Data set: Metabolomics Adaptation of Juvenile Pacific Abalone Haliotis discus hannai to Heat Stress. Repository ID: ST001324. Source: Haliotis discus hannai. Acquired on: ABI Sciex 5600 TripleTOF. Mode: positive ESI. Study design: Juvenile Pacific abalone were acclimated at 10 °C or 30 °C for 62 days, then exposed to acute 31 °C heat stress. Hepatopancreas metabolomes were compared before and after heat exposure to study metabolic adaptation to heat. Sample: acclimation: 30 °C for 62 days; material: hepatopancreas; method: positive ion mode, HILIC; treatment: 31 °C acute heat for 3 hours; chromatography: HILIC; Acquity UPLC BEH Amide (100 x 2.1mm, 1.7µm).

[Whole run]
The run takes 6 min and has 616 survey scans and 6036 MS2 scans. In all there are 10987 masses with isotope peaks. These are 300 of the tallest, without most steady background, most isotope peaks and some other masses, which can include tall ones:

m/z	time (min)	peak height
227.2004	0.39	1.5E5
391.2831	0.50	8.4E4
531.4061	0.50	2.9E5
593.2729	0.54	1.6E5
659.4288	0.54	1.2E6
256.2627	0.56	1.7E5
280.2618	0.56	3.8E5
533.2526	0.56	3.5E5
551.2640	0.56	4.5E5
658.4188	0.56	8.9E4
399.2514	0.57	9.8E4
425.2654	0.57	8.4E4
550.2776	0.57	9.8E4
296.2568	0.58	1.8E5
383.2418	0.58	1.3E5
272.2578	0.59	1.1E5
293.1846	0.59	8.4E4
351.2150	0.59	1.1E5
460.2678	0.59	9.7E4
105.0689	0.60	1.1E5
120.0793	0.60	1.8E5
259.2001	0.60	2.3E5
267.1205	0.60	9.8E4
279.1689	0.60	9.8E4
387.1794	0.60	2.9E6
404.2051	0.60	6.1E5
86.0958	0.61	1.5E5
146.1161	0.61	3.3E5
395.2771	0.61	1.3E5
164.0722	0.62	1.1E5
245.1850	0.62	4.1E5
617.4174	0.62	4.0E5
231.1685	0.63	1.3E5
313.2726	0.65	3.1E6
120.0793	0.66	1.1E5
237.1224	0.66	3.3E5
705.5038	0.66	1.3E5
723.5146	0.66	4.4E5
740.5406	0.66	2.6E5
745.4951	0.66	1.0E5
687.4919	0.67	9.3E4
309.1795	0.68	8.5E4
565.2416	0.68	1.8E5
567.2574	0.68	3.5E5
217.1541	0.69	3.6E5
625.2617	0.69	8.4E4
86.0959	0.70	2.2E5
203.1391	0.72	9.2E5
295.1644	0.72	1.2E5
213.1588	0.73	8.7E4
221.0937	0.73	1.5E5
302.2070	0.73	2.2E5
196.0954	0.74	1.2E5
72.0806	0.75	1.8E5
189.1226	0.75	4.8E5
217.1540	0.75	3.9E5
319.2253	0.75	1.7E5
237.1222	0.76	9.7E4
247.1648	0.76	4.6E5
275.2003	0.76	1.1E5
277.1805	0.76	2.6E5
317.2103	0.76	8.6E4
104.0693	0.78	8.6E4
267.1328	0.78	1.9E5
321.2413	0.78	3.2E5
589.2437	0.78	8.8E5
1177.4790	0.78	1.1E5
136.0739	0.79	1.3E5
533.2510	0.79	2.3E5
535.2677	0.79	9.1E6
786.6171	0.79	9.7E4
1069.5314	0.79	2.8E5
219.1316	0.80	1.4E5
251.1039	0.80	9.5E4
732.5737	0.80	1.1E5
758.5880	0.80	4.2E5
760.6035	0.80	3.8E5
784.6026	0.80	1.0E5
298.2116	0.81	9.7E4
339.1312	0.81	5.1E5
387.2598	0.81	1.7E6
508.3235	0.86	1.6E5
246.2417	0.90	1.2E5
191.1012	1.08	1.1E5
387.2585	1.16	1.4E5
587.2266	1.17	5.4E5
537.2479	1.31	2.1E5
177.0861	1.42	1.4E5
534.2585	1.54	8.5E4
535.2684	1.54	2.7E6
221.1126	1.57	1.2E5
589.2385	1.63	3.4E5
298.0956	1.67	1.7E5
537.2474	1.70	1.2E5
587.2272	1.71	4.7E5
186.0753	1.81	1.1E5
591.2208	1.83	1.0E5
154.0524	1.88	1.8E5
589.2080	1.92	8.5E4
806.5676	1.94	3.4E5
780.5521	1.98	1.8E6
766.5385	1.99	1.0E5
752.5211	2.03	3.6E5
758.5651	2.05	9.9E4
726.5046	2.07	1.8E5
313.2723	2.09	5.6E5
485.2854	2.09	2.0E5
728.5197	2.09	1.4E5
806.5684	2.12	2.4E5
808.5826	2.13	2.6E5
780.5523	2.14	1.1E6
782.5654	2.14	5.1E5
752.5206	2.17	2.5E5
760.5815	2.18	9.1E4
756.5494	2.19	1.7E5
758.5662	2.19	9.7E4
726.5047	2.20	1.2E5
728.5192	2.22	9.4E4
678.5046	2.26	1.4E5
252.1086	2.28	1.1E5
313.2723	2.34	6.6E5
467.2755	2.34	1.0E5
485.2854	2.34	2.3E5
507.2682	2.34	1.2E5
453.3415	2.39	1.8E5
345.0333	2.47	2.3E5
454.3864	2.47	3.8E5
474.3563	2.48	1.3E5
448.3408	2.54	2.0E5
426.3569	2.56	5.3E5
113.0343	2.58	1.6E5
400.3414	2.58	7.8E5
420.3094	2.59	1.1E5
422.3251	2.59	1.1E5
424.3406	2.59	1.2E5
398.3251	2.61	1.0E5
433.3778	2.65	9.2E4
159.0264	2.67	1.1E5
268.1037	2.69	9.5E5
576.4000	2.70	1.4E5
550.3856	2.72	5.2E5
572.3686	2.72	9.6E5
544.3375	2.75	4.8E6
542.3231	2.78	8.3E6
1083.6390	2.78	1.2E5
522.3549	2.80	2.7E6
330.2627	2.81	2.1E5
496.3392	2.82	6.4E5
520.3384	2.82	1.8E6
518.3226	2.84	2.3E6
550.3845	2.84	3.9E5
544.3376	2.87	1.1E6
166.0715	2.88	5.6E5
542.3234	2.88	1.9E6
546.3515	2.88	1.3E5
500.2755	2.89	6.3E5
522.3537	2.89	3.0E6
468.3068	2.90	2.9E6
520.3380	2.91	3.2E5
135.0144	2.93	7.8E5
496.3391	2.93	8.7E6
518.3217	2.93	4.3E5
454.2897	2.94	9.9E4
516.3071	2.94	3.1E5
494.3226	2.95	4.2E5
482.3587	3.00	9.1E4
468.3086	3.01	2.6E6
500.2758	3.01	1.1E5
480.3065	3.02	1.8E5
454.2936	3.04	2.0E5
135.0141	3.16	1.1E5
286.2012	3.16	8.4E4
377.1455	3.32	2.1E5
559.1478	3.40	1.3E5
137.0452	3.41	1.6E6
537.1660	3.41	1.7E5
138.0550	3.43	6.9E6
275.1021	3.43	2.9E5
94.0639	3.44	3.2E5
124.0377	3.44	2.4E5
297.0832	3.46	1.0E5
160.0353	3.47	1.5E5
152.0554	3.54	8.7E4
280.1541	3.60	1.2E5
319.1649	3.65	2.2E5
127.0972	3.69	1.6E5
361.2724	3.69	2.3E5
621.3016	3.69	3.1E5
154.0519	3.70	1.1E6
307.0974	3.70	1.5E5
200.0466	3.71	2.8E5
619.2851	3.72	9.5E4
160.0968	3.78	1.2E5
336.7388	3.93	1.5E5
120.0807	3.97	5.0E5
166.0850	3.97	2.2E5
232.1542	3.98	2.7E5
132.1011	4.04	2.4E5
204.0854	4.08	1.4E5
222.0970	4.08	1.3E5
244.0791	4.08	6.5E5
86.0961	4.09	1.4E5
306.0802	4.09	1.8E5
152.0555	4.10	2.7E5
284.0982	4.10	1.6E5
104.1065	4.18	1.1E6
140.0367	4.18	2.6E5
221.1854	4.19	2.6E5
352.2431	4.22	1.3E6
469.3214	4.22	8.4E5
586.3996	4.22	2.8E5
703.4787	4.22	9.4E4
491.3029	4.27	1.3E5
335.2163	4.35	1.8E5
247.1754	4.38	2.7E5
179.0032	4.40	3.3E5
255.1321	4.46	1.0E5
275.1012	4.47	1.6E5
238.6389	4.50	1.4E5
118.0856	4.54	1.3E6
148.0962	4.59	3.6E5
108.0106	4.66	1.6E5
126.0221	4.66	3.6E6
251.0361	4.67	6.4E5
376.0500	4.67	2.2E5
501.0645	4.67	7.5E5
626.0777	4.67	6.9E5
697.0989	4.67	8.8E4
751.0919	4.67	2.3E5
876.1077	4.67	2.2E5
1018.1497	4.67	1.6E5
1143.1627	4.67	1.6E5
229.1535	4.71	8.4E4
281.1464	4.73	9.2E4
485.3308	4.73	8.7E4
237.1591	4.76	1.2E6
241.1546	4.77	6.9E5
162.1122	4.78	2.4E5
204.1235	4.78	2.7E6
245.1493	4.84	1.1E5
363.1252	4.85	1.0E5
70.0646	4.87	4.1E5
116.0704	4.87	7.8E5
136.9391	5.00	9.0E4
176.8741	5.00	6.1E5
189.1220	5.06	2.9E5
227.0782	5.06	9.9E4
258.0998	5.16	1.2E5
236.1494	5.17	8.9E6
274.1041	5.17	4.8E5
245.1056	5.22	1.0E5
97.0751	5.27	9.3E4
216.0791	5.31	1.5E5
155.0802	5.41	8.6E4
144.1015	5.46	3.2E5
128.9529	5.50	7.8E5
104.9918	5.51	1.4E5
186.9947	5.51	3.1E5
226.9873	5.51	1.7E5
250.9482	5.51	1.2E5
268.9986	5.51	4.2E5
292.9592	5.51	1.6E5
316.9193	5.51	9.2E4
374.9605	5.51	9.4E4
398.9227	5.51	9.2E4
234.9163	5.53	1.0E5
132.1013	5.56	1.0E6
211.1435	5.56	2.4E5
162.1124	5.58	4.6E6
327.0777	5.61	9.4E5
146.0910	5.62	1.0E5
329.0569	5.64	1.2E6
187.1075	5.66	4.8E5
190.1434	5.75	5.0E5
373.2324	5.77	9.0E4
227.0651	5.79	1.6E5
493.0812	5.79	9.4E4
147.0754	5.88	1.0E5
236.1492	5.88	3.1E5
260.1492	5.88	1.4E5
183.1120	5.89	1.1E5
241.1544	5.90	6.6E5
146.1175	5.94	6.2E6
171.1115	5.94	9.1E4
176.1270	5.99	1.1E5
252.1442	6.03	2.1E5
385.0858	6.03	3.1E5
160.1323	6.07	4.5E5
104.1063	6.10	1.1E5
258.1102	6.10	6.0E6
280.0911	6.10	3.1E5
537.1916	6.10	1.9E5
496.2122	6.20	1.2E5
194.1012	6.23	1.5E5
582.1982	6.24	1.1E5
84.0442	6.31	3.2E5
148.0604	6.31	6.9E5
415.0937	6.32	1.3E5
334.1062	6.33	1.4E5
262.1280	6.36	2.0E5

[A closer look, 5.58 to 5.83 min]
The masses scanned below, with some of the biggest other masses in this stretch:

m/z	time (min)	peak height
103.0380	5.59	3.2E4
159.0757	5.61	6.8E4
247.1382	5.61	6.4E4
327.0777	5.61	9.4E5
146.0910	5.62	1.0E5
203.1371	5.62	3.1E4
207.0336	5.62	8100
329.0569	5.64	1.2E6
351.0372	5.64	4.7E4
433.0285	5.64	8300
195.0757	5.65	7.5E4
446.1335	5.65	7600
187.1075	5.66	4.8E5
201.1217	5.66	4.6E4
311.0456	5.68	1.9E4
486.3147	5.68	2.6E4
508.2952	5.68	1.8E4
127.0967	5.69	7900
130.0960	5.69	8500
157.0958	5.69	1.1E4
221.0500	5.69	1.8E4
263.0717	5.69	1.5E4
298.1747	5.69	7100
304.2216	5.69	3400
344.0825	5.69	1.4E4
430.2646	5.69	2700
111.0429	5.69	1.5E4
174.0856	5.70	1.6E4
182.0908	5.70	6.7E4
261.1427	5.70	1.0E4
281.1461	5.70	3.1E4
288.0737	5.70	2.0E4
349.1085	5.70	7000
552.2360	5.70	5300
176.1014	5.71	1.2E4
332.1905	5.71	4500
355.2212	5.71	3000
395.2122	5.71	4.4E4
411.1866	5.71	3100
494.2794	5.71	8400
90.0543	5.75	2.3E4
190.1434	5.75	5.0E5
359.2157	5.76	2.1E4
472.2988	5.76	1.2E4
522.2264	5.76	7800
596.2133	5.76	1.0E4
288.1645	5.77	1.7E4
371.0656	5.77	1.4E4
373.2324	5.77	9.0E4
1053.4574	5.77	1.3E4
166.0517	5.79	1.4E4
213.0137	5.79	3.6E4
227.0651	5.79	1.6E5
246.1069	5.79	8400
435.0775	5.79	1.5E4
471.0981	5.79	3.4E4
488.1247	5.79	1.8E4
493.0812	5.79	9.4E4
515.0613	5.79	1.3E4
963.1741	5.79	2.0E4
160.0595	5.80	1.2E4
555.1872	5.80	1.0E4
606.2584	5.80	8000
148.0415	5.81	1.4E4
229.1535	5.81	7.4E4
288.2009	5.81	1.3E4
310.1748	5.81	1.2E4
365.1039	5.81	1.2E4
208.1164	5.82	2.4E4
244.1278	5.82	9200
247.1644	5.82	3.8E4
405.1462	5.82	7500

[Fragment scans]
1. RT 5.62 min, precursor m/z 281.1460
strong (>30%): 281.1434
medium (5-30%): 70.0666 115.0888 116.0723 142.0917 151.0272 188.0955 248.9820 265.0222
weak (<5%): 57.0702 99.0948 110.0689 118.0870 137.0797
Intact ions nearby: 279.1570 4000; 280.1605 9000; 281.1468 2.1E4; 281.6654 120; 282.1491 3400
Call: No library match. No formula scored well. By mass alone: 118.0870 C5H12NO2+, 116.0723 C5H10NO2+, 115.0888 C5H11N2O+, 70.0666 C4H8N+, 57.0702 C4H9+. Possible markers: 70.0666 (proline immonium).

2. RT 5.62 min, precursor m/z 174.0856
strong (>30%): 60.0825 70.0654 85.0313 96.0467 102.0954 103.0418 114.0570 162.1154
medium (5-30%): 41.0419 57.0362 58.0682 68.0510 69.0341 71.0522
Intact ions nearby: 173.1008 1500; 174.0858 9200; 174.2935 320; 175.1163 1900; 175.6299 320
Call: Ion formula C6H12N3O3+; adduct and structure open. A better scan would help confirm this. Much of the strong signal is not assigned to this ion.

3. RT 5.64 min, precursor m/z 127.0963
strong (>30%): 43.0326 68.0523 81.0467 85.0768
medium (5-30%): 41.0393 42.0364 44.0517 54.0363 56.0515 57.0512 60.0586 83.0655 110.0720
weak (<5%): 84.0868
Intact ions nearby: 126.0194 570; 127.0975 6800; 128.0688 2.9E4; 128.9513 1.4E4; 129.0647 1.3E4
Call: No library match. No formula scored well. Mass differences fit NH3 to 110.0720.

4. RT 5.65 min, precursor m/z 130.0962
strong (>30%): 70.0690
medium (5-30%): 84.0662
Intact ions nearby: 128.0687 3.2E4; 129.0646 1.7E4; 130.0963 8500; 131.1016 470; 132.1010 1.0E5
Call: Ion formula C5H12N3O+; adduct and structure open. May be an in-source fragment. Much of the strong signal is not assigned to this ion.

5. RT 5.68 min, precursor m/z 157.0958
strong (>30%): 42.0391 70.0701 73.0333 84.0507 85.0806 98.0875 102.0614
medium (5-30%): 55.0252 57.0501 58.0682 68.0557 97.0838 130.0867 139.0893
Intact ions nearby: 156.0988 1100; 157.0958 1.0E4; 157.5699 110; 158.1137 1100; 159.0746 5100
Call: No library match. No formula scored well. Mass differences fit HCN to 130.0867.

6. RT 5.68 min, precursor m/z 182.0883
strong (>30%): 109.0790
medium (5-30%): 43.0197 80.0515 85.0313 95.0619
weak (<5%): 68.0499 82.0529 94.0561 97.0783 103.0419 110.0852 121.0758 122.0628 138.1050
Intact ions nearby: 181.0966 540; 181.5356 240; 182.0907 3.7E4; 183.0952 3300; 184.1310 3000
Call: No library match. No formula scored well.

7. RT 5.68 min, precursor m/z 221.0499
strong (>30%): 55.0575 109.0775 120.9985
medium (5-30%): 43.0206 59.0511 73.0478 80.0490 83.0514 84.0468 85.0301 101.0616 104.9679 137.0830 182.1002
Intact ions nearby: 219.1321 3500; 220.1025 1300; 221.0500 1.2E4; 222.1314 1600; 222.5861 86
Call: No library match. No formula scored well. By mass alone: 109.0775 C6H9N2+, 101.0616 C5H9O2+, 85.0301 C4H5O2+, 83.0514 C5H7O+, 59.0511 C3H7O+.

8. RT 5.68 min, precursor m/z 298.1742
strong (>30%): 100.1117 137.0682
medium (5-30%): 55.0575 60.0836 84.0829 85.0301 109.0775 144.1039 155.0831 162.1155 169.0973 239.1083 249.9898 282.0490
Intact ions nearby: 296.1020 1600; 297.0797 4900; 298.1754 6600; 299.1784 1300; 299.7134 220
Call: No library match. Formula candidates: C14H24N3O4+ 0.26. By mass alone: 100.1117 C6H14N+, 85.0301 C4H5O2+, 84.0829 C5H10N+.

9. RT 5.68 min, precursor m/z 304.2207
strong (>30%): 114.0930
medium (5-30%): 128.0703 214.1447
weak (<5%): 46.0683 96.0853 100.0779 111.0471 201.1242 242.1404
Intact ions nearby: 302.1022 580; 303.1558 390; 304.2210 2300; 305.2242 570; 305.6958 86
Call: Tentative composition C14H30N3O4+. (p = 0.54).
Assigned peaks: 214.1447: C11H20NO3+ (C3H10N2O lost); 128.0703: C6H10NO2+; 114.0930: C6H12NO+

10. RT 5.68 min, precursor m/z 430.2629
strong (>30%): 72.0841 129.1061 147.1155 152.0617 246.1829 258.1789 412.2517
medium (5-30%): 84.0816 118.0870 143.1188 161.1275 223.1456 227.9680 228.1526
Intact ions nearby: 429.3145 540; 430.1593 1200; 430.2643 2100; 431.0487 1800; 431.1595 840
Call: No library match. No formula scored well. By mass alone: 118.0870 C5H12NO2+, 84.0816 C5H10N+. Possible markers: 84.0816 (lysine or pipecolate immonium).

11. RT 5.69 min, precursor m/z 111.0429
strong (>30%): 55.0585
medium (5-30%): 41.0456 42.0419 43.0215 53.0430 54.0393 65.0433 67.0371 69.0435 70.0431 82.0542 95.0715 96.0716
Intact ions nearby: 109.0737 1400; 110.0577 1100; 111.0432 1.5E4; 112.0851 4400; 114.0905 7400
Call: Tentative composition C6H7O2+. May be an in-source fragment. Much of the strong signal is not assigned to this ion.

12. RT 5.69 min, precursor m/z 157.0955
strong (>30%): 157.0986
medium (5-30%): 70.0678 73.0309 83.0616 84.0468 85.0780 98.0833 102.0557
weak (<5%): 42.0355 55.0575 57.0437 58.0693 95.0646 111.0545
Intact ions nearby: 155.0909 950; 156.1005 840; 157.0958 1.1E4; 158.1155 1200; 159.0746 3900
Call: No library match. No formula scored well. Mass differences fit C2H6O to 111.0545. By mass alone: 83.0616 C4H7N2+, 57.0437 C2H5N2+.

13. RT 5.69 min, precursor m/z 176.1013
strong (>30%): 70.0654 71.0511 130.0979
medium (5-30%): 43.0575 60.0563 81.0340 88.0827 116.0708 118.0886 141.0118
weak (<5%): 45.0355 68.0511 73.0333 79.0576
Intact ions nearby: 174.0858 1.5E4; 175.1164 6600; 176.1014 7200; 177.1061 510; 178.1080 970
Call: Likely formula C6H13N3O3 ([M+H]+, ion C6H14N3O3+). (p = 0.81).
Assigned peaks: 130.0979: C5H12N3O+ (CH2O2 lost); 118.0886: C5H12NO2+ (CH2N2O lost); 116.0708: C5H10NO2+ (CH4N2O lost); 81.0340: C5H5O+; 71.0511: C4H7O+; 70.0654: C4H8N+

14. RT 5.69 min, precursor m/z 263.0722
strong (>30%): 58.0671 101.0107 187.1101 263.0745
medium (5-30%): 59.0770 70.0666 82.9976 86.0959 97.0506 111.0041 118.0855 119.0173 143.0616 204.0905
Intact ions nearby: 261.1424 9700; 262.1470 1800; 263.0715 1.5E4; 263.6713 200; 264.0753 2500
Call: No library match. No formula scored well. By mass alone: 97.0506 C3H5N4+, 70.0666 C4H8N+, 58.0671 C3H8N+.

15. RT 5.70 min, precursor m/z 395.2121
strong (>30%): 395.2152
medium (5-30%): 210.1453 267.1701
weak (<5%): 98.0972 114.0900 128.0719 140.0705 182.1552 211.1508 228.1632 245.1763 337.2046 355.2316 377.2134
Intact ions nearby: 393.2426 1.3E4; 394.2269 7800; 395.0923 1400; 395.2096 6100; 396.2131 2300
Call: [M+Na]+ of C18H32N2O6, probably O=C(O)CCCCC(=O)NCCCCCCNC(=O)CCCCC(=O)O. This ion alone may not settle the call. (p = 0.73).
Assigned peaks: 395.2152: precursor; 245.1763: C13H25O4+; 182.1552: C11H20NO+; 128.0719: C6H10NO2+; 98.0972: C6H12N+

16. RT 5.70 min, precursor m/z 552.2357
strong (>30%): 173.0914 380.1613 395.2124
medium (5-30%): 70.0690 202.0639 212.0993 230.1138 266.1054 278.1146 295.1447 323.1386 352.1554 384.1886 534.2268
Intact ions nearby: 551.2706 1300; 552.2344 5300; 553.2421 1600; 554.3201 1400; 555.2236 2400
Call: Ion C27H31FN7O5+; neutral C27H30FN7O5, RDBE 16; structure open.
Assigned peaks: 534.2268: C27H29FN7O4+ (H2O lost)

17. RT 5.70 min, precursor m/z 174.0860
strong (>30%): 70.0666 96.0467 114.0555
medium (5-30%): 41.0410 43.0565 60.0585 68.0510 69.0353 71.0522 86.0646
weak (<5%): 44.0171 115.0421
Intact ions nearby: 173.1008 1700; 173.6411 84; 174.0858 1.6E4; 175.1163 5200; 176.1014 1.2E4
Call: Likely formula C6H11N3O3 ([M+H]+, ion C6H12N3O3+). (p = 0.86).
Assigned peaks: 114.0555: C5H8NO2+ (CH4N2O lost); 70.0666: C4H8N+; 69.0353: C4H5O+; 68.0510: C4H6N+
Possible structures for C6H11N3O3 [M+H]+ (probability): 0.30 2-oxoarginine, N=C(N)NCCCC(=O)C(=O)O; 0.04 5-(hydrazinylmethylideneamino)-2-oxopentanoic acid, NN=CNCCCC(=O)C(=O)O; 0.66 not listed

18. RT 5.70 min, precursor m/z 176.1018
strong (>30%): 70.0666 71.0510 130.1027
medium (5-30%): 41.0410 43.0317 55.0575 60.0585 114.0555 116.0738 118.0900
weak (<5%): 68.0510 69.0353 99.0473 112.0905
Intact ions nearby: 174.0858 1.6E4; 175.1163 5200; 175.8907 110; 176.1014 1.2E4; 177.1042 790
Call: [M+H]+ of C6H13N3O3; best candidate, uncertain: 5-Guanidino-2-hydroxypentanoic acid, N=C(N)NCCCC(O)C(=O)O. (p = 0.59).
Assigned peaks: 114.0555: C5H8NO2+ (CH6N2O lost); 71.0510: C4H7O+; 70.0666: C4H8N+
Possible structures for C6H13N3O3 [M+H]+ (probability): 0.59 5-Guanidino-2-hydroxypentanoic acid, N=C(N)NCCCC(O)C(=O)O; 0.41 not listed

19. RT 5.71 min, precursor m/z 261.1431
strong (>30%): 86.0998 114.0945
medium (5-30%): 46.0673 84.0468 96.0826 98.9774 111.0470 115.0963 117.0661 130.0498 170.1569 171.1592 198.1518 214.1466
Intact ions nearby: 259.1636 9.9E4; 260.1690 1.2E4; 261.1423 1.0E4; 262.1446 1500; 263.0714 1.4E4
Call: Tentative composition C11H21N2O5+. The call may need more than this one scan. Much of the strong signal is not assigned to this ion.

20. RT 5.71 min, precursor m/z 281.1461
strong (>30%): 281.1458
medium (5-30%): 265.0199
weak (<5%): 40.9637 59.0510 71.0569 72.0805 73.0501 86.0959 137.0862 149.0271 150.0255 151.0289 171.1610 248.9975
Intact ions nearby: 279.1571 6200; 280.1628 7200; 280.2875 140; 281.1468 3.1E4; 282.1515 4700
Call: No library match. No formula scored well. By mass alone: 86.0959 C5H12N+, 72.0805 C4H10N+, 59.0510 C3H7O+. Possible markers: 86.0959 (leucine or isoleucine immonium).

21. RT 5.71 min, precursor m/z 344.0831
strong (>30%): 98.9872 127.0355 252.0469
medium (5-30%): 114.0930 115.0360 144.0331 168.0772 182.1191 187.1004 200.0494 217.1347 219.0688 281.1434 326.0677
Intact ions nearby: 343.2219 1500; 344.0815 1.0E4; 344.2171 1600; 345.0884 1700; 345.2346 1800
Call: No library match. Formula candidates: C14H13F3N3O4+ 0.09.

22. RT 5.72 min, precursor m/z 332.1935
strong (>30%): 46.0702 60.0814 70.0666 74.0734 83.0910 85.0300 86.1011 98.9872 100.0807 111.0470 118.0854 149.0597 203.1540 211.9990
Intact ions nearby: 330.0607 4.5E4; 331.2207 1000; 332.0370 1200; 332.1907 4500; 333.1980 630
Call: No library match. No formula scored well. Mass differences fit C5H7NO3 to 203.1540. By mass alone: 85.0300 C4H5O2+, 74.0734 C2H8N3+, 70.0666 C4H8N+, 60.0814 C3H10N+. Possible markers: 85.0300 (the acylcarnitine marker), 70.0666 (proline immonium).

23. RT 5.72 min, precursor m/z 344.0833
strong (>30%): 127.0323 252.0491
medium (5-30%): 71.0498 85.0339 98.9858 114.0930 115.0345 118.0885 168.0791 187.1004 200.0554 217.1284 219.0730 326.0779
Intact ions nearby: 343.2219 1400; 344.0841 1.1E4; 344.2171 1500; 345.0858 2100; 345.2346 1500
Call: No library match. No formula scored well. Mass differences fit H2O to 326.0779. By mass alone: 118.0885 C5H12NO2+.

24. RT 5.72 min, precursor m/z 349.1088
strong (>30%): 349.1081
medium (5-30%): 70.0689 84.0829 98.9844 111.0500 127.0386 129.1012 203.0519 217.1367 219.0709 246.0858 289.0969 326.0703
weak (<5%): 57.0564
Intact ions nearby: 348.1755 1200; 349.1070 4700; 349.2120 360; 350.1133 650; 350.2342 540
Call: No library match. No formula scored well. Mass differences fit C6H10O4 to 203.0519. By mass alone: 84.0829 C5H10N+. Possible markers: 84.0829 (lysine or pipecolate immonium).

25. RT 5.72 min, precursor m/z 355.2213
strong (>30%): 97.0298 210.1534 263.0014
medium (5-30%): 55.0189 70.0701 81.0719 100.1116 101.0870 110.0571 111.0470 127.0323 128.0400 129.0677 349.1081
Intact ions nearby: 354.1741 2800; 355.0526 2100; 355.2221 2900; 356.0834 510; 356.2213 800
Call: Ion formula C18H31N2O5+; adduct and structure open. This ion alone may not settle the call.

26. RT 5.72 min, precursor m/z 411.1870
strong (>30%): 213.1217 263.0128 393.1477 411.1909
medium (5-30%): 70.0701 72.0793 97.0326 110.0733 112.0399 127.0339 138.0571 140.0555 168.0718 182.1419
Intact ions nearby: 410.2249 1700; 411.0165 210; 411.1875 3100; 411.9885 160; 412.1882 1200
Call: Appears at about the same time as scan 15, and the two masses fit one molecule, C18H32N2O6, as [M+Na]+ there and [M+K]+ here. That would make the ion C18H32KN2O6+.

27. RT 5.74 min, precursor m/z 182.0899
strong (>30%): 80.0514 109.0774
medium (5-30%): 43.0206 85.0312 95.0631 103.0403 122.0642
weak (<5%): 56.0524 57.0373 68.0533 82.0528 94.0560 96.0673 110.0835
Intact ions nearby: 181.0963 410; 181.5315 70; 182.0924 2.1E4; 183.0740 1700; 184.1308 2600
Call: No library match. No formula scored well. By mass alone: 109.0774 C6H9N2+.

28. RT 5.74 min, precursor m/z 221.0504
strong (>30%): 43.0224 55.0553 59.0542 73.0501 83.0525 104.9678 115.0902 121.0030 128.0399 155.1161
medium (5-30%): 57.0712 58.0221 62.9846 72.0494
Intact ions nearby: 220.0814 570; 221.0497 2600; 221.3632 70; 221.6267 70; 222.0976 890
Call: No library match. No formula scored well. By mass alone: 57.0712 C4H9+, 55.0553 C4H7+.

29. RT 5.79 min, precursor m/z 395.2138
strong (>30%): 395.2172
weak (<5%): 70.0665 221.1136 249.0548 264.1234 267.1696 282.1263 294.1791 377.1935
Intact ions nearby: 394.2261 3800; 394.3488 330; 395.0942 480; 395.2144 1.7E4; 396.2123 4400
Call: Likely formula C18H32N2O6 ([M+Na]+, ion C18H32N2NaO6+). This ion alone may not settle the call. (p = 0.93).
Assigned peaks: 395.2172: precursor; 267.1696: C12H24N2NaO3+; 264.1234: C12H19NNaO4+; 221.1136: C8H17N2O5+; 70.0665: C4H8N+

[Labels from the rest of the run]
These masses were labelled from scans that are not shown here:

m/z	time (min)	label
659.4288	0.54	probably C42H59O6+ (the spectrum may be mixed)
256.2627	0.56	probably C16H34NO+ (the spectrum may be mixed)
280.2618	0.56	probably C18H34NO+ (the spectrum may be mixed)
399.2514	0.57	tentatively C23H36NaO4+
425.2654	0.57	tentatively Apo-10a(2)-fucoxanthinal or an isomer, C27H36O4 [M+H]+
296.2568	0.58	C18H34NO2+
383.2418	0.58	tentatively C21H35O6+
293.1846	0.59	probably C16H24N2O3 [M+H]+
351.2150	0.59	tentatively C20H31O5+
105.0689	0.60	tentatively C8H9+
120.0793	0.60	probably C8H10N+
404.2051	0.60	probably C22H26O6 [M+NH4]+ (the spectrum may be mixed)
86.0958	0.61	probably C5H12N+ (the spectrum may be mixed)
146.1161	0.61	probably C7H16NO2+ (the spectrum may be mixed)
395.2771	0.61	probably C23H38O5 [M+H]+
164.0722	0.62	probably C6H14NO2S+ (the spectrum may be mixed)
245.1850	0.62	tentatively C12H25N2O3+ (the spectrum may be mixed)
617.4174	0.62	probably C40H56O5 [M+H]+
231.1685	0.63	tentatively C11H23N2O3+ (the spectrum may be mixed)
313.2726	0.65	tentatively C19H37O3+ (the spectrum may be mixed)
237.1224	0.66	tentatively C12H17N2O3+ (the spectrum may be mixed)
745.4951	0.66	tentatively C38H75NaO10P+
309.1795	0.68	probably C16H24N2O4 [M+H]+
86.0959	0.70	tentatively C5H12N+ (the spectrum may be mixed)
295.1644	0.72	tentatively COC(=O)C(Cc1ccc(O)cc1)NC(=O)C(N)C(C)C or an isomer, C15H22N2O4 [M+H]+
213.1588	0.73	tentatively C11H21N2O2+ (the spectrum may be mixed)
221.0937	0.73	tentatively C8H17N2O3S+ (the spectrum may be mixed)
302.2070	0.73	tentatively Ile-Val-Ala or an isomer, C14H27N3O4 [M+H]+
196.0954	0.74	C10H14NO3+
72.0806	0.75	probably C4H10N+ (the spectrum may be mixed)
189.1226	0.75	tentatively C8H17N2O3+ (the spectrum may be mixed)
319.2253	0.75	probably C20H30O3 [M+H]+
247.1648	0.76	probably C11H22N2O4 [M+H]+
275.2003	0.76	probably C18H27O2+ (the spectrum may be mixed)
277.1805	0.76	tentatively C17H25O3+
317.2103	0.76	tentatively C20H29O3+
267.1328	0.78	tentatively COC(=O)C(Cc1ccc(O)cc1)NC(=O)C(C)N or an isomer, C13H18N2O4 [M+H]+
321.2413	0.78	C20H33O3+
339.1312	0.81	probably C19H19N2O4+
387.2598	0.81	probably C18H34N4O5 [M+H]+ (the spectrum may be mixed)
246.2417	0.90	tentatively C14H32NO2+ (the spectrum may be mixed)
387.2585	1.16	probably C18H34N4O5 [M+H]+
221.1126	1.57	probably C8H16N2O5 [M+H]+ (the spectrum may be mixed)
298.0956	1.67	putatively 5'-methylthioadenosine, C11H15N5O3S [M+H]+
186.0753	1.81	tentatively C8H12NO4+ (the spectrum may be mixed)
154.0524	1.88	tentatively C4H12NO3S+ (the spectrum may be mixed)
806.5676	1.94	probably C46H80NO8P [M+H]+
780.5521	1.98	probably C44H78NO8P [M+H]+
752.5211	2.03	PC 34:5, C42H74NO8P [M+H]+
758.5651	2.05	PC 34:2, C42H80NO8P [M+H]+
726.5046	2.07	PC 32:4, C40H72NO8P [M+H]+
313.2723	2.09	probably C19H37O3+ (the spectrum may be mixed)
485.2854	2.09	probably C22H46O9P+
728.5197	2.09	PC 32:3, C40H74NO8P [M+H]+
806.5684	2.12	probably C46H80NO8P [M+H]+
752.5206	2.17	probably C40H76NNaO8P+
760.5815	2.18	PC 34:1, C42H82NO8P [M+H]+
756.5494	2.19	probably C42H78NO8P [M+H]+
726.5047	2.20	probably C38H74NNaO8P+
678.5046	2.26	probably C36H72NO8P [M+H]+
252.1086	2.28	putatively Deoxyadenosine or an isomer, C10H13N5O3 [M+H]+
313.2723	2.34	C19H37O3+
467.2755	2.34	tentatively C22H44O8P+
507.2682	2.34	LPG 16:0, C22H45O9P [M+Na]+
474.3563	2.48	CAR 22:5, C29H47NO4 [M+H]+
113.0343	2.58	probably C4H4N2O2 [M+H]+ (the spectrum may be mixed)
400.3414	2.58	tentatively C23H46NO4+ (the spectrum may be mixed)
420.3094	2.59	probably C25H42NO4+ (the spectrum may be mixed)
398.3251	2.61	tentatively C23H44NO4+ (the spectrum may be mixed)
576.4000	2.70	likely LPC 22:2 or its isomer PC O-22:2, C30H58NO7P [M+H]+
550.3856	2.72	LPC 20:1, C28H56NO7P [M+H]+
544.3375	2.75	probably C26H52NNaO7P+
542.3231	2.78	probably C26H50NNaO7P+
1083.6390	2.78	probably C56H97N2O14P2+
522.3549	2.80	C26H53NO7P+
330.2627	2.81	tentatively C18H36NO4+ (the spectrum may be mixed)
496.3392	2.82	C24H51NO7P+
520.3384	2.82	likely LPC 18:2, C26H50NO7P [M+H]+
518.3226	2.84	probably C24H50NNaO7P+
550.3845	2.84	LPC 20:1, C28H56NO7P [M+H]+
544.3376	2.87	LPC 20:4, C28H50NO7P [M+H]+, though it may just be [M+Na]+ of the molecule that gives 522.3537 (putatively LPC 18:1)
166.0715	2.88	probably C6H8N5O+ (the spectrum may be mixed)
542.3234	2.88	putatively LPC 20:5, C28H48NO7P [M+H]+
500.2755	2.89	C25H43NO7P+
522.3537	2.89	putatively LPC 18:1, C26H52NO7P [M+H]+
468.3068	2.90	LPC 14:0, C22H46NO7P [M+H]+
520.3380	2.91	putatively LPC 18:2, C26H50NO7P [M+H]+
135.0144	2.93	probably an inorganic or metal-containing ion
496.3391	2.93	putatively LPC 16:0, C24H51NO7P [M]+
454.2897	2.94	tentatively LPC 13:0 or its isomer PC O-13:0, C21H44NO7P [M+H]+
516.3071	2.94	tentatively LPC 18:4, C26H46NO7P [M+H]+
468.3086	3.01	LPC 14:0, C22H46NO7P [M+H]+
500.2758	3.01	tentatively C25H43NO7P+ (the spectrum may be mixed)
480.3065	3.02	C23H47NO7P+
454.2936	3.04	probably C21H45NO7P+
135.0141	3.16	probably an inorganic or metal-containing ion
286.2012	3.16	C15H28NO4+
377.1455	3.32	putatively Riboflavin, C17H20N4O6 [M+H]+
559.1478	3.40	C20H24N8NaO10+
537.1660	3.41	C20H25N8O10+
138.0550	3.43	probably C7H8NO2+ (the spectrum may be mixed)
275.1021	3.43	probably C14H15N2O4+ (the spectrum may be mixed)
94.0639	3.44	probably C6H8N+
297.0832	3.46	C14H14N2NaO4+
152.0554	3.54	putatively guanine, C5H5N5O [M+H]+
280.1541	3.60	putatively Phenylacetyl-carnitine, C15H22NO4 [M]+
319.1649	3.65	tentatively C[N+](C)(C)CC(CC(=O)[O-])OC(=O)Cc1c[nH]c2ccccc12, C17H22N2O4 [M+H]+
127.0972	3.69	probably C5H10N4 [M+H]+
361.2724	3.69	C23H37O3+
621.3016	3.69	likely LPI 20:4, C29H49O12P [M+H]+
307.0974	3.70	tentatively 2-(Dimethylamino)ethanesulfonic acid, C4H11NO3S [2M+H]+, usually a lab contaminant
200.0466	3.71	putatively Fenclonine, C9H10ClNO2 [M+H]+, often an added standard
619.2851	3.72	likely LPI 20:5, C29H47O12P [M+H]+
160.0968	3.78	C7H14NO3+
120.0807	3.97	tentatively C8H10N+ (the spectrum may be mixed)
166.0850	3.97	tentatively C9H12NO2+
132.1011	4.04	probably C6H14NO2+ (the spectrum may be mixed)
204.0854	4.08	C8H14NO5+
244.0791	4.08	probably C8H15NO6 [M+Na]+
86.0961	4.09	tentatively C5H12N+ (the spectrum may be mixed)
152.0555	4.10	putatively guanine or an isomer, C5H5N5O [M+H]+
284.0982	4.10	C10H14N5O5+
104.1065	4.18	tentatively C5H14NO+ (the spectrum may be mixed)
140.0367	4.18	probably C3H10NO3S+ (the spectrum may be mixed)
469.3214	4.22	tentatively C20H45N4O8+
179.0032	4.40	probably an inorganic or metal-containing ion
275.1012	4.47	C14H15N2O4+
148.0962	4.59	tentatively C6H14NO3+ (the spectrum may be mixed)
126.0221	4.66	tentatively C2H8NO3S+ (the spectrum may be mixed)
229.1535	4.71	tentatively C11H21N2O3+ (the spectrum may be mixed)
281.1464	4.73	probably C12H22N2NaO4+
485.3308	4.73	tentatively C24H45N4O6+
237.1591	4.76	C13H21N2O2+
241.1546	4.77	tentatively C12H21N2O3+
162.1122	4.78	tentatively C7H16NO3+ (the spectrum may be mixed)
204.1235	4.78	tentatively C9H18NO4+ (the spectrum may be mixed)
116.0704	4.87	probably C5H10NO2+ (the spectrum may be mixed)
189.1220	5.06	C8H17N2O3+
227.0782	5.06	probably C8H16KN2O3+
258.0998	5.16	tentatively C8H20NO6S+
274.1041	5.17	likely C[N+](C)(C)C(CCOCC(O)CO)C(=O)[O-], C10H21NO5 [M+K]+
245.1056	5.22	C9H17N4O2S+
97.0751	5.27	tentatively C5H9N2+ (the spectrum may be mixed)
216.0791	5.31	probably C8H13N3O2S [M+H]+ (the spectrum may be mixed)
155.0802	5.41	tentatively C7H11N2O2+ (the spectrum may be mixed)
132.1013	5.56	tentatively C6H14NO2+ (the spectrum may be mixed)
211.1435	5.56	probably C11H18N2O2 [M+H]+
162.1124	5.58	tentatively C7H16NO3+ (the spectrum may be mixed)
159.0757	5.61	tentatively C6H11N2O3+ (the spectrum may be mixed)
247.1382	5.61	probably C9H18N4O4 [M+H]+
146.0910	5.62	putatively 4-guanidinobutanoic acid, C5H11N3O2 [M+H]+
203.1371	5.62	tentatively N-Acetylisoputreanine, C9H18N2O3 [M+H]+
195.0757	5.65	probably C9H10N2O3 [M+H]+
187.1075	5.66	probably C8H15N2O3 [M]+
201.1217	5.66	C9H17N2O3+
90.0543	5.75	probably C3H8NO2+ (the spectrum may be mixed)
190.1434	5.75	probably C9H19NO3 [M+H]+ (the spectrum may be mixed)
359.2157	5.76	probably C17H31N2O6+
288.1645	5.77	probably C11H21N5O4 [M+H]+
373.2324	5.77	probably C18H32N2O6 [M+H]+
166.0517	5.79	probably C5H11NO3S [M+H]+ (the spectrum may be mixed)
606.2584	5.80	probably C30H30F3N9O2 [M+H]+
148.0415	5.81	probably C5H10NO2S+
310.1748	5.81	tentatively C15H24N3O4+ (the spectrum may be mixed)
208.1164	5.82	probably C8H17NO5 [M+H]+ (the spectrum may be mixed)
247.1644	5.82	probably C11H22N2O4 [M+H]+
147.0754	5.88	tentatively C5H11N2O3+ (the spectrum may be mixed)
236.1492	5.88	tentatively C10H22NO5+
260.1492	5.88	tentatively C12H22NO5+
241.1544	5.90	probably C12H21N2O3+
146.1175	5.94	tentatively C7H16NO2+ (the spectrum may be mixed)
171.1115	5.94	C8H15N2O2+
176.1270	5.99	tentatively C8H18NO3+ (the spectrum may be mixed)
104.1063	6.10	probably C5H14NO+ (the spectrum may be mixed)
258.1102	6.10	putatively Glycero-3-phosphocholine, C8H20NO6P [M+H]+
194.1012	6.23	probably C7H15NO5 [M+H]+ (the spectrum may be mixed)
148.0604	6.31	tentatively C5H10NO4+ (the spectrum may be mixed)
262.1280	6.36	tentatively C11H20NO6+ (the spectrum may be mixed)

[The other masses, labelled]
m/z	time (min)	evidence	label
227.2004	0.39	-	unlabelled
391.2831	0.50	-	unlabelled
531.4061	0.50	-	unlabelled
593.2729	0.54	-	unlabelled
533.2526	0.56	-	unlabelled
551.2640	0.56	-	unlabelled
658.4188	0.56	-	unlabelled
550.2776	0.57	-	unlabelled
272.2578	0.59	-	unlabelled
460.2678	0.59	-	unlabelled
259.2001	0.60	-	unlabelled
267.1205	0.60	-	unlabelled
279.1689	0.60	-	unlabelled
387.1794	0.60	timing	probably [M+H]+ of the molecule that gives 404.2051 (C22H26O6)
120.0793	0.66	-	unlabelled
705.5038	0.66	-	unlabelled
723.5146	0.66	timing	probably [M+H]+ of the molecule that gives 745.4951 (tentatively C38H75O10P)
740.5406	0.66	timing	probably [M+NH4]+ of the molecule that gives 745.4951 (tentatively C38H75O10P)
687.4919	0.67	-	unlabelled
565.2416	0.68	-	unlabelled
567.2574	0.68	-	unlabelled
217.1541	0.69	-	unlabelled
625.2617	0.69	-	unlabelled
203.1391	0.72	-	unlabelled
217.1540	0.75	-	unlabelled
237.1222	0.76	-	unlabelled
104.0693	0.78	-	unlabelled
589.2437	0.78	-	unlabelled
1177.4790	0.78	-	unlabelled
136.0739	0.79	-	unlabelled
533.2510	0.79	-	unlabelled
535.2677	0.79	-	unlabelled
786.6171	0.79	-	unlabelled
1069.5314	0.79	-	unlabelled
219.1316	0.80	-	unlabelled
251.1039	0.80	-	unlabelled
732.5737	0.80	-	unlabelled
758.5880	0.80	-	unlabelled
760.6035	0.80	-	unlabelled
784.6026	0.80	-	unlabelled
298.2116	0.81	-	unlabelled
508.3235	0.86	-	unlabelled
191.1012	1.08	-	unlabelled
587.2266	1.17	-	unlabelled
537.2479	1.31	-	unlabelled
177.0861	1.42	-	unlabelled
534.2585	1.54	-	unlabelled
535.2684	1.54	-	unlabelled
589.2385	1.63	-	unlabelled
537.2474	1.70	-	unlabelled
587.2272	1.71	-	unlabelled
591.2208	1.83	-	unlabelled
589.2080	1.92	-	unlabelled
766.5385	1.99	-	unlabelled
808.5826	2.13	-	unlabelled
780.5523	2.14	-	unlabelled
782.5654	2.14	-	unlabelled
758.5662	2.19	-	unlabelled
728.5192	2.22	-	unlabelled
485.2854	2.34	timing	probably [M+H]+ of the molecule that gives 507.2682 (LPG 16:0)
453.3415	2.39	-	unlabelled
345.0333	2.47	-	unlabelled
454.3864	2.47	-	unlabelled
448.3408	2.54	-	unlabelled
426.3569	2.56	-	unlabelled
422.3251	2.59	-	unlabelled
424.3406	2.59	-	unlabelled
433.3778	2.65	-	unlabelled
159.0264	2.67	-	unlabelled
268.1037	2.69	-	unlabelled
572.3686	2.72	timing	probably [M+Na]+ of the molecule that gives 550.3856 (LPC 20:1)
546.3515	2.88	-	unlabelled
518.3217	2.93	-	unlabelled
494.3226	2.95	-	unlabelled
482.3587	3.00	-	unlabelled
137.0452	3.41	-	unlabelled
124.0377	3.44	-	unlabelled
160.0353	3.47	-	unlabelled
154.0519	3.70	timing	probably [M+H]+ of the molecule that gives 307.0974 (tentatively 2-(Dimethylamino)ethanesulfonic acid), usually a lab contaminant
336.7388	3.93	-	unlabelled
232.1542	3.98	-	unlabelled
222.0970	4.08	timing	probably [M+H]+ of the molecule that gives 244.0791 (C8H15NO6)
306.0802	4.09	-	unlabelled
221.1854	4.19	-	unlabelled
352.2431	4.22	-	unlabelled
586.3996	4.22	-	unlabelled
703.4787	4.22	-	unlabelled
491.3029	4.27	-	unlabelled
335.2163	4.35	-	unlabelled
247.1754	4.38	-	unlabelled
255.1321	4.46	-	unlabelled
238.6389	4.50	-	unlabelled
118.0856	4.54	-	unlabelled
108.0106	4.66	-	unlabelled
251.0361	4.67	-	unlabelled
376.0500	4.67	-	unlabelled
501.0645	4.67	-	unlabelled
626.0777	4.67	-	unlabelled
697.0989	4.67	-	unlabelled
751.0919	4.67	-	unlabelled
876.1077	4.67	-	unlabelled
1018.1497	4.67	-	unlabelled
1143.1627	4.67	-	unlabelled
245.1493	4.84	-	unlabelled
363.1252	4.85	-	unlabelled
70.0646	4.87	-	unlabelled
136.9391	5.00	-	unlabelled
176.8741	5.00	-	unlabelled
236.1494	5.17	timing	probably [M+H]+ of the molecule that gives 274.1041 (likely C[N+](C)(C)C(CCOCC(O)CO)C(=O)[O-])
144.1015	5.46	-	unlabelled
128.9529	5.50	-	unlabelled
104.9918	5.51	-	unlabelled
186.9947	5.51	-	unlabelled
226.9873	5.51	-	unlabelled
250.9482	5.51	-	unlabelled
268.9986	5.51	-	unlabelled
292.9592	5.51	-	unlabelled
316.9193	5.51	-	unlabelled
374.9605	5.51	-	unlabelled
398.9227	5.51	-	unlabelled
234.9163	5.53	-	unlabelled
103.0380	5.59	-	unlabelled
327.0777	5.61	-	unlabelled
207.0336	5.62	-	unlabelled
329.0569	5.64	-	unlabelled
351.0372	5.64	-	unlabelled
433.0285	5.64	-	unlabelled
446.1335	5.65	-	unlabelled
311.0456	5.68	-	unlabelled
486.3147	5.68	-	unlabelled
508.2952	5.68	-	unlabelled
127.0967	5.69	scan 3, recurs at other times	unlabelled (perhaps background, or a peak's tail)
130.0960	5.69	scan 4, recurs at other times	probably C5H12N3O+ (the spectrum may be mixed) (perhaps background, or a peak's tail)
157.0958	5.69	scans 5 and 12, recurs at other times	unlabelled (perhaps background, or a peak's tail)
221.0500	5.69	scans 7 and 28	unlabelled
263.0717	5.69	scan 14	unlabelled
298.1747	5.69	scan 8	unlabelled
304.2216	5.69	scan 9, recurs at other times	tentatively C14H30N3O4+ (perhaps background, or a peak's tail)
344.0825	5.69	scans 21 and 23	unlabelled
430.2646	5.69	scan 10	unlabelled
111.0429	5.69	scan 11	tentatively C6H7O2+ (the spectrum may be mixed)
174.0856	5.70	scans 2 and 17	probably C6H11N3O3 [M+H]+
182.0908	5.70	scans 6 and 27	unlabelled
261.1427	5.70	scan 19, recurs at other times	tentatively C11H21N2O5+ (the spectrum may be mixed) (perhaps background, or a peak's tail)
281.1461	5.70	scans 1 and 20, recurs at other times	unlabelled (perhaps background, or a peak's tail)
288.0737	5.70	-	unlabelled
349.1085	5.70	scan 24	unlabelled
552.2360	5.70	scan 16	C27H31FN7O5+
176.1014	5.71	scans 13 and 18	tentatively 5-Guanidino-2-hydroxypentanoic acid, C6H13N3O3 [M+H]+
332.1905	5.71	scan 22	unlabelled
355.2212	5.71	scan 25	probably C18H31N2O5+
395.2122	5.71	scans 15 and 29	likely O=C(O)CCCCC(=O)NCCCCCCNC(=O)CCCCC(=O)O, C18H32N2O6 [M+Na]+, usually a lab contaminant
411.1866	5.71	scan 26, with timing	probably [M+K]+ of the molecule that gives 395.2122 (likely O=C(O)CCCCC(=O)NCCCCCCNC(=O)CCCCC(=O)O), usually a lab contaminant
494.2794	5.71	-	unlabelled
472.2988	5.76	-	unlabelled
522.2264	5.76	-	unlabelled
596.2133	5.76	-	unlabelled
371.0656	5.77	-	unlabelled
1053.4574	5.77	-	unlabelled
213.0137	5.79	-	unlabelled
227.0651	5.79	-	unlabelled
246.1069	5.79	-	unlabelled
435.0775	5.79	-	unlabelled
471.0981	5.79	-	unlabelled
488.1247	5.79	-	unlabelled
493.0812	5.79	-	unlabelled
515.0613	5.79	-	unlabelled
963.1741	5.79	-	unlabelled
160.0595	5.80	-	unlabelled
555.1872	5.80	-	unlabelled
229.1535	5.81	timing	probably [M+H-H2O]+ of the molecule that gives 247.1644 (C11H22N2O4)
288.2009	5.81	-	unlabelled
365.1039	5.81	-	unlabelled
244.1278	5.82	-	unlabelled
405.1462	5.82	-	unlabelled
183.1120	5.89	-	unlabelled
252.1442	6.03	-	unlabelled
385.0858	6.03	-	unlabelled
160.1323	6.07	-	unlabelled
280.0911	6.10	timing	probably [M+Na]+ of the molecule that gives 258.1102 (putatively Glycero-3-phosphocholine)
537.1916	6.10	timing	probably [2M+Na]+ of the molecule that gives 258.1102 (putatively Glycero-3-phosphocholine)
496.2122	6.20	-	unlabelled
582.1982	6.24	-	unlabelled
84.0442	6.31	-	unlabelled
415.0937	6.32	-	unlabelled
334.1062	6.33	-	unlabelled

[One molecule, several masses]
- At 0.60 min, 2 masses probably come from one molecule, C22H26O6: 404.2051 [M+NH4]+ and 387.1794 [M+H]+.
- At 0.66 min, 3 masses probably come from one molecule, C38H75O10P: 745.4951 [M+Na]+, 723.5146 [M+H]+ and 740.5406 [M+NH4]+.
- At 2.34 min, 2 masses probably come from one molecule, LPG 16:0 (C22H45O9P): 507.2682 [M+Na]+ and 485.2854 [M+H]+.
- At 2.72 min, 2 masses probably come from one molecule, LPC 20:1 (C28H56NO7P): 550.3856 [M+H]+ and 572.3686 [M+Na]+.
- At 3.70 min, 2 masses probably come from one molecule, tentatively 2-(Dimethylamino)ethanesulfonic acid (C4H11NO3S), usually a lab contaminant: 307.0974 [2M+H]+ and 154.0519 [M+H]+.
- At 4.08 min, 2 masses probably come from one molecule, C8H15NO6: 244.0791 [M+Na]+ and 222.0970 [M+H]+.
- At 5.17 min, 2 masses probably come from one molecule, likely C[N+](C)(C)C(CCOCC(O)CO)C(=O)[O-] (C10H21NO5): 274.1041 [M+K]+ and 236.1494 [M+H]+.
- At 5.71 min, 2 masses probably come from one molecule, likely O=C(O)CCCCC(=O)NCCCCCCNC(=O)CCCCC(=O)O (C18H32N2O6), usually a lab contaminant: 395.2122 [M+Na]+ and 411.1866 [M+K]+.
- At 5.82 min, 2 masses probably come from one molecule, C11H22N2O4: 247.1644 [M+H]+ and 229.1535 [M+H-H2O]+.
- At 6.10 min, 3 masses probably come from one molecule, putatively Glycero-3-phosphocholine (C8H20NO6P): 258.1102 [M+H]+, 280.0911 [M+Na]+ and 537.1916 [2M+Na]+.